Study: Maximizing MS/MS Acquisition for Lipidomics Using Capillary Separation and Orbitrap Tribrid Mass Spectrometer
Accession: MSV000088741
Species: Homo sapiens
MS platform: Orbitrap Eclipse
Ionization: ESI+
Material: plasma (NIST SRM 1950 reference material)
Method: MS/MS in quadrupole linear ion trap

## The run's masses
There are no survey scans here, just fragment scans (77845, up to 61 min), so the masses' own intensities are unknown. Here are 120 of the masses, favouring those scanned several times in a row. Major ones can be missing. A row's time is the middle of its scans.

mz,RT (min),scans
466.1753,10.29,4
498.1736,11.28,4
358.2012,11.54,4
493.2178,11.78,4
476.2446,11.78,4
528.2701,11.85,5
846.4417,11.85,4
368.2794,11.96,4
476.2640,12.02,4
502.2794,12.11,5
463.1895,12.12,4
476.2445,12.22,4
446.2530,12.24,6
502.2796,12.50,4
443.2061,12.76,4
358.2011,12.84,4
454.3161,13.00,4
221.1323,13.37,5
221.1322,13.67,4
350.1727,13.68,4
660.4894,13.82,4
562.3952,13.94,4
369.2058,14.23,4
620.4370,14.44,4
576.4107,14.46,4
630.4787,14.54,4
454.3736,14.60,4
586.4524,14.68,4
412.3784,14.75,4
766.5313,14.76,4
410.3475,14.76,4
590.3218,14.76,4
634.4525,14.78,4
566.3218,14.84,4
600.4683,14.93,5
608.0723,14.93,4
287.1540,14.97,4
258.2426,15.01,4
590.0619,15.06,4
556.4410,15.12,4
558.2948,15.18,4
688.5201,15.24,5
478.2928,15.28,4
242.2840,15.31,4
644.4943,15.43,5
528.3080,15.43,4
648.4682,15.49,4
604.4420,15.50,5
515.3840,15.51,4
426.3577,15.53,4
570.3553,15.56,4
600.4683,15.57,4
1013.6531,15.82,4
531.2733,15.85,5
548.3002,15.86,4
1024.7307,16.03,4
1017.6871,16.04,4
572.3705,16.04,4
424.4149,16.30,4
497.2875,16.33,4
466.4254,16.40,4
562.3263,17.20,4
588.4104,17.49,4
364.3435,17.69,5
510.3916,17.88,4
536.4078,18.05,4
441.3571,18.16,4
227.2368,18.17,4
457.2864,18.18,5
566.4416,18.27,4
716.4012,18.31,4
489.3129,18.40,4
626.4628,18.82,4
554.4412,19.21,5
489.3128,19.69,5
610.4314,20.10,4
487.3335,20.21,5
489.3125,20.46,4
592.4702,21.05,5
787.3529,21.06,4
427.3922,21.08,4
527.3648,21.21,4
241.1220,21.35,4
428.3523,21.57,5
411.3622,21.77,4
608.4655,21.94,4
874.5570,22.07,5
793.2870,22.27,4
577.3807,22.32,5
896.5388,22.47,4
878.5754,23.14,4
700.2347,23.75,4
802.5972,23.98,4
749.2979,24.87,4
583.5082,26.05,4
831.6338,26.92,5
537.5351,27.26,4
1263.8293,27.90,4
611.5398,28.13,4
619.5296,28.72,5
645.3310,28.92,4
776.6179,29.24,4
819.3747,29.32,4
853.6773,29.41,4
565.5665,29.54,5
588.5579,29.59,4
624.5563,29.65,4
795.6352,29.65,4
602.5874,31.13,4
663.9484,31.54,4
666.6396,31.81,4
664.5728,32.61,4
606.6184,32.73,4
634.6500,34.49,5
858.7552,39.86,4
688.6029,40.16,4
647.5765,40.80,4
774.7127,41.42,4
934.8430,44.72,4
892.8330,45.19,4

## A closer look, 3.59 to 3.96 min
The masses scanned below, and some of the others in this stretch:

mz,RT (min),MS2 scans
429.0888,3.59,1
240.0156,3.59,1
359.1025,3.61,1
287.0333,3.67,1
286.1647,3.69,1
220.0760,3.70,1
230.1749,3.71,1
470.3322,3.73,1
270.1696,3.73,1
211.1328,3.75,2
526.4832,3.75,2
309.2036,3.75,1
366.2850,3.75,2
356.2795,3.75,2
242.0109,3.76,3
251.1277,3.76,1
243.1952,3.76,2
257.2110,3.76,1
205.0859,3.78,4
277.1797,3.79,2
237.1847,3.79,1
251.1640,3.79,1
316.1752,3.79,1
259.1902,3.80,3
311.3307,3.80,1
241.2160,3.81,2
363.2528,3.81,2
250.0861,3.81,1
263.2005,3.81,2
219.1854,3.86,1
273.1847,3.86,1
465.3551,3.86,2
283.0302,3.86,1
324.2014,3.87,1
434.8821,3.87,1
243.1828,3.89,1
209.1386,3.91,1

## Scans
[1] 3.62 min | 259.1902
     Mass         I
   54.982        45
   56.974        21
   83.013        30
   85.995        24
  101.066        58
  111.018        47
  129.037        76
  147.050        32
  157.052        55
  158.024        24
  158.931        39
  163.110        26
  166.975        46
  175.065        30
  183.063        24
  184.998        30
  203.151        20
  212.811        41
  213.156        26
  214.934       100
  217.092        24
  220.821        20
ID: Unassigned.

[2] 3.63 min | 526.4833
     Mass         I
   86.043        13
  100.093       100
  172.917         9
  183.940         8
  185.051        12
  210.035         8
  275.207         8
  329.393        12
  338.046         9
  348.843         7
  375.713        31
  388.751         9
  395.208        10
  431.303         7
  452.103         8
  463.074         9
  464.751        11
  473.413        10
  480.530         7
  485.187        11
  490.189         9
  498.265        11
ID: Best ion formula, uncertain: C32H64NO4+. This scan alone may not settle the call. Some main peaks are unassigned, so the spectrum may be mixed.

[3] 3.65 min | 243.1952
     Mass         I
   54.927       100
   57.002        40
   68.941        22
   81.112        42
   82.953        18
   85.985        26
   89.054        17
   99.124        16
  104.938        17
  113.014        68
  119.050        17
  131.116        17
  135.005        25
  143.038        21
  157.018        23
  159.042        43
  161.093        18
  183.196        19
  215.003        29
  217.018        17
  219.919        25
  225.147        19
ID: Best ion formula, uncertain: C14H27O3+. Another ion of the same compound would help confirm this. Some main peaks are unassigned, so the spectrum may be mixed.

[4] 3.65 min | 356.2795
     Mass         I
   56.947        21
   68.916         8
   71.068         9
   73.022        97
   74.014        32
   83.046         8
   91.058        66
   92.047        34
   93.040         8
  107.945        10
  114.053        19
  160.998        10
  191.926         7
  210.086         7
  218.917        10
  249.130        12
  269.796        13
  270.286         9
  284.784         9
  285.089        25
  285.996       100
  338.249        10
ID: Best ion formula, uncertain: C20H38NO4+. This scan alone may not settle the call. Some main peaks are unassigned, so the spectrum may be mixed.

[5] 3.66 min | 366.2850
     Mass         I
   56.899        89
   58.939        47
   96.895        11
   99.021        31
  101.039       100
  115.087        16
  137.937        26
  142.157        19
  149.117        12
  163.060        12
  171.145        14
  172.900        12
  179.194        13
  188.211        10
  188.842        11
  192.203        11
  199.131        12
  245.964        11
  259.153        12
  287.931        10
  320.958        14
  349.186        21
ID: Unknown.

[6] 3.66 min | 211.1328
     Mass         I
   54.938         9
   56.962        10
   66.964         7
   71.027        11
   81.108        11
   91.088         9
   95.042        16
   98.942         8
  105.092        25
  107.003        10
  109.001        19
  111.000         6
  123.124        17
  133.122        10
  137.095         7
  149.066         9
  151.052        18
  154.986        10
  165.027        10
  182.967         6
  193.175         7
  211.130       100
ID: No annotation.

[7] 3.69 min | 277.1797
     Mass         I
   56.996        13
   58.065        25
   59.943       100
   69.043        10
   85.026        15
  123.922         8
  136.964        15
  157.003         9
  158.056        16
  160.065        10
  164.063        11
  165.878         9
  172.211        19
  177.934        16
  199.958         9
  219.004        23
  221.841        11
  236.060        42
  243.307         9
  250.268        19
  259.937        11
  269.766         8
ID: Best ion formula, uncertain: C17H25O3+. Another ion of the same compound would help confirm this. Some main peaks are unassigned, so the spectrum may be mixed.

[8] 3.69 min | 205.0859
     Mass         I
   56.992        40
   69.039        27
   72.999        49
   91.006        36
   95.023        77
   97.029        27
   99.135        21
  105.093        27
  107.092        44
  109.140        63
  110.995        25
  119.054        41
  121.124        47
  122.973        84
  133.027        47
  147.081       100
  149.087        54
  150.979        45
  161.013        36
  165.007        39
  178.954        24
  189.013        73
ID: Unknown.

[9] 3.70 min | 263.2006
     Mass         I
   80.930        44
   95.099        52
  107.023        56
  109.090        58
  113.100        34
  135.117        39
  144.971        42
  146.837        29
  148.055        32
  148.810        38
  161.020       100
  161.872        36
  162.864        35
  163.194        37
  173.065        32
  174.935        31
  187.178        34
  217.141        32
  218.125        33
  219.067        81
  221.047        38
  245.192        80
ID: Best ion formula, uncertain: C17H27O2+. Some main peaks are unassigned, so the spectrum may be mixed.

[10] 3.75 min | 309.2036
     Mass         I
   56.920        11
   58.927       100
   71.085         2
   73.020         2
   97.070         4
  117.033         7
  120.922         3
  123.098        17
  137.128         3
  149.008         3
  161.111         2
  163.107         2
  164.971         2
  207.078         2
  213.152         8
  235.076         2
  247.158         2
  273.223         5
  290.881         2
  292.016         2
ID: Best ion formula, uncertain: C16H30NaO4+. Another ion of the same compound would help confirm this. Some main peaks are unassigned, so the spectrum may be mixed.

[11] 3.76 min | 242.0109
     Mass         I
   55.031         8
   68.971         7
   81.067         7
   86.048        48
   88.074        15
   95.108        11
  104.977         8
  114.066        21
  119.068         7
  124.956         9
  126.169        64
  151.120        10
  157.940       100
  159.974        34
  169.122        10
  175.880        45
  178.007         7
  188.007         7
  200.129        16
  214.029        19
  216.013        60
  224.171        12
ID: No confident match or formula.

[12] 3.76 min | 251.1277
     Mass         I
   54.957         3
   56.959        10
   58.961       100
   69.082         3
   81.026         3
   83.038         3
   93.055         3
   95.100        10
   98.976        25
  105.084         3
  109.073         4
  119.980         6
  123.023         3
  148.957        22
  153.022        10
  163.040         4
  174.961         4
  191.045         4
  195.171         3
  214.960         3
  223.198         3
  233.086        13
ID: Composition C14H19O4+; not identified further. This scan alone may not settle the call. Some main peaks are unassigned, so the spectrum may be mixed.

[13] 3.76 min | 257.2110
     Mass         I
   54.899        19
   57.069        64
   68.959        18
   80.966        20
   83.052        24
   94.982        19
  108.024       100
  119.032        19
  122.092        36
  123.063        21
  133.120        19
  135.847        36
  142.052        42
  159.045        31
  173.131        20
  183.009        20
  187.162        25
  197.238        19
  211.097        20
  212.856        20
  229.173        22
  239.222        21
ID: No annotation.

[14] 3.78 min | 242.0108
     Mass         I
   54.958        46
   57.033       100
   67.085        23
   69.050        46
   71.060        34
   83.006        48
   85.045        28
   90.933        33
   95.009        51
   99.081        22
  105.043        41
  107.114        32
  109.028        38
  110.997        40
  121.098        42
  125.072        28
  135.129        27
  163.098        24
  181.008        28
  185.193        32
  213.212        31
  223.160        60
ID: Unknown.

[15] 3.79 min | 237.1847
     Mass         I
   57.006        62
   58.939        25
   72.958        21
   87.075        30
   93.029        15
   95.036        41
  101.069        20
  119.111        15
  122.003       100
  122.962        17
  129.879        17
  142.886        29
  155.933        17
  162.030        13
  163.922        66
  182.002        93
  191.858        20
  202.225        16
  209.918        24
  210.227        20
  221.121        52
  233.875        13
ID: Best ion formula, uncertain: C15H25O2+. This scan alone may not settle the call. Some main peaks are unassigned, so the spectrum may be mixed.

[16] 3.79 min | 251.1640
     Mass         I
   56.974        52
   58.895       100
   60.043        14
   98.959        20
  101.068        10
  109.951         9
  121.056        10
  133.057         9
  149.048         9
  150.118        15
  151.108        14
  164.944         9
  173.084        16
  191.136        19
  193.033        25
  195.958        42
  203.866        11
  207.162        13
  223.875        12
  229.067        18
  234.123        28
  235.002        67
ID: Best ion formula, uncertain: C15H23O3+. Another ion of the same compound would help confirm this. Some main peaks are unassigned, so the spectrum may be mixed.

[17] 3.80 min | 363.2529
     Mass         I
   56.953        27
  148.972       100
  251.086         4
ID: Composition C22H35O4+; not identified further. This scan alone may not settle the call. Some main peaks are unassigned, so the spectrum may be mixed.

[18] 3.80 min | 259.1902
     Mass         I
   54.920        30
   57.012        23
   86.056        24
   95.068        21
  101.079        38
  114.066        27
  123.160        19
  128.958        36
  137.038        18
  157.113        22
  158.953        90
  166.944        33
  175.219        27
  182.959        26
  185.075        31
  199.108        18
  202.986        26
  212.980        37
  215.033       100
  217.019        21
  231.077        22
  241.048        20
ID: Unassigned.

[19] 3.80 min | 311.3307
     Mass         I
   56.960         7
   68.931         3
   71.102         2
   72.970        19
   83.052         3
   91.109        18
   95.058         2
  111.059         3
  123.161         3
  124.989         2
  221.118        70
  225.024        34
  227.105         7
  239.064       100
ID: Reads as siloxane background ion. This scan alone may not settle the call. Estimated probability 0.93.

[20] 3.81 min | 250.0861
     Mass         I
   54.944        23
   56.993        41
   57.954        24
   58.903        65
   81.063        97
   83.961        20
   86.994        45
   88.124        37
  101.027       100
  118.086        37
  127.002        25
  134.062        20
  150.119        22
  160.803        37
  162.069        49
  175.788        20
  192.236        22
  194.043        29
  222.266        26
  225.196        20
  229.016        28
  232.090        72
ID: Unknown.

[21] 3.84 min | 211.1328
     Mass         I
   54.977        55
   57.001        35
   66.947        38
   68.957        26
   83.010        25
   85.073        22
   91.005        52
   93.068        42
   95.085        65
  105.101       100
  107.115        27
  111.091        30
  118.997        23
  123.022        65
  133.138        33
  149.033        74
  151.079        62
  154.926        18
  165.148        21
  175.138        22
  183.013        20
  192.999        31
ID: Best ion formula, uncertain: C12H19O3+. Some main peaks are unassigned, so the spectrum may be mixed.

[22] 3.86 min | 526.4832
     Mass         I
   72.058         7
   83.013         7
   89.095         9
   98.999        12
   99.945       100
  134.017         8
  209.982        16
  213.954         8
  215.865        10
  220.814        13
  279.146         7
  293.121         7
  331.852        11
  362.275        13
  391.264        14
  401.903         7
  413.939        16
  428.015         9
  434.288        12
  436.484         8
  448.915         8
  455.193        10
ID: Unassigned.

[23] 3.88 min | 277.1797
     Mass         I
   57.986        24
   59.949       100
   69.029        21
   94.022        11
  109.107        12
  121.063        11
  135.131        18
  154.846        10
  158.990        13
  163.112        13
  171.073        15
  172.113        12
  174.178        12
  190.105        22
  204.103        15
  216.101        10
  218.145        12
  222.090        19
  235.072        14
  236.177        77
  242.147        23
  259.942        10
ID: Best ion formula, uncertain: C17H25O3+. Some main peaks are unassigned, so the spectrum may be mixed.

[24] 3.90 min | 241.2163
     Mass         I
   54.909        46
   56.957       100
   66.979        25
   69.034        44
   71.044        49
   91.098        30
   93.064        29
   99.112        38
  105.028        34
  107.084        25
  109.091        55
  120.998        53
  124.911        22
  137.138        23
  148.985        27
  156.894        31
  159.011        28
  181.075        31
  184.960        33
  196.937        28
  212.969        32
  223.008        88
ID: Best ion formula, uncertain: C15H29O2+. Some main peaks are unassigned, so the spectrum may be mixed.

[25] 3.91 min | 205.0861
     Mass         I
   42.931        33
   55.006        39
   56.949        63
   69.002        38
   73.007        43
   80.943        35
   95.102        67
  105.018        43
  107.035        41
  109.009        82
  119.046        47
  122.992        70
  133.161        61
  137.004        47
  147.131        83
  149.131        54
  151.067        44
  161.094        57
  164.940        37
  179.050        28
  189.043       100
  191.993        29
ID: Best ion formula, uncertain: C12H13O3+. This scan alone may not settle the call. Some main peaks are unassigned, so the spectrum may be mixed.

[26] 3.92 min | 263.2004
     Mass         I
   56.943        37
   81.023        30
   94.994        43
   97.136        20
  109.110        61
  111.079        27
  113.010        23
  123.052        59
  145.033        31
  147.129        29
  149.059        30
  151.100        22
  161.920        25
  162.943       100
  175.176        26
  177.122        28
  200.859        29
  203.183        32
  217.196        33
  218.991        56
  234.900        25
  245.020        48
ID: Best ion formula, uncertain: C17H27O2+. Some main peaks are unassigned, so the spectrum may be mixed.

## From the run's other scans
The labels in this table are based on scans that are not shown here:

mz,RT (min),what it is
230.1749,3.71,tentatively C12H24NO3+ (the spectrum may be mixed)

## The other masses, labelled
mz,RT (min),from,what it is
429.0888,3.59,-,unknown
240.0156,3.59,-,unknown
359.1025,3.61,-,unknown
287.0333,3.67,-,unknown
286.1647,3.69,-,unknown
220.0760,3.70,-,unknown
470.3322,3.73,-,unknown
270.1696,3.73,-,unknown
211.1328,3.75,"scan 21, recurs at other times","tentatively C12H19O3+ (the spectrum may be mixed) (perhaps background, or a peak's tail)"
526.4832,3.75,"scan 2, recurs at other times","tentatively C32H64NO4+ (the spectrum may be mixed) (perhaps background, or a peak's tail)"
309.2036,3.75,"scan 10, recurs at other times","tentatively C16H30NaO4+ (the spectrum may be mixed) (perhaps background, or a peak's tail)"
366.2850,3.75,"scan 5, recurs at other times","unknown (perhaps background, or a peak's tail)"
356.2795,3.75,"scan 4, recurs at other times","tentatively C20H38NO4+ (the spectrum may be mixed) (perhaps background, or a peak's tail)"
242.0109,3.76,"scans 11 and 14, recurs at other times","unknown (perhaps background, or a peak's tail)"
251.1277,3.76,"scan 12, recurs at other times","probably C14H19O4+ (the spectrum may be mixed) (perhaps background, or a peak's tail)"
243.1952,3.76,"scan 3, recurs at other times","tentatively C14H27O3+ (the spectrum may be mixed) (perhaps background, or a peak's tail)"
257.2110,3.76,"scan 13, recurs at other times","unknown (perhaps background, or a peak's tail)"
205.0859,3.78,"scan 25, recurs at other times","tentatively C12H13O3+ (the spectrum may be mixed) (perhaps background, or a peak's tail)"
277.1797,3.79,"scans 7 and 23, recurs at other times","tentatively C17H25O3+ (the spectrum may be mixed) (perhaps background, or a peak's tail)"
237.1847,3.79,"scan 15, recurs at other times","tentatively C15H25O2+ (the spectrum may be mixed) (perhaps background, or a peak's tail)"
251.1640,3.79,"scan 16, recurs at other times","tentatively C15H23O3+ (the spectrum may be mixed) (perhaps background, or a peak's tail)"
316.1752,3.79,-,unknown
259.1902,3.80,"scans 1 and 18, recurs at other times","unknown (perhaps background, or a peak's tail)"
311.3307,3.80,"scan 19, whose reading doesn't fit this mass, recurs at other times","unknown (perhaps background, or a peak's tail)"
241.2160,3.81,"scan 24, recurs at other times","tentatively C15H29O2+ (the spectrum may be mixed) (perhaps background, or a peak's tail)"
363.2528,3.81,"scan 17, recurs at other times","probably C22H35O4+ (the spectrum may be mixed) (perhaps background, or a peak's tail)"
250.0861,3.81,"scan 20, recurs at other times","unknown (perhaps background, or a peak's tail)"
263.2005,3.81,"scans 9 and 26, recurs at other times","tentatively C17H27O2+ (the spectrum may be mixed) (perhaps background, or a peak's tail)"
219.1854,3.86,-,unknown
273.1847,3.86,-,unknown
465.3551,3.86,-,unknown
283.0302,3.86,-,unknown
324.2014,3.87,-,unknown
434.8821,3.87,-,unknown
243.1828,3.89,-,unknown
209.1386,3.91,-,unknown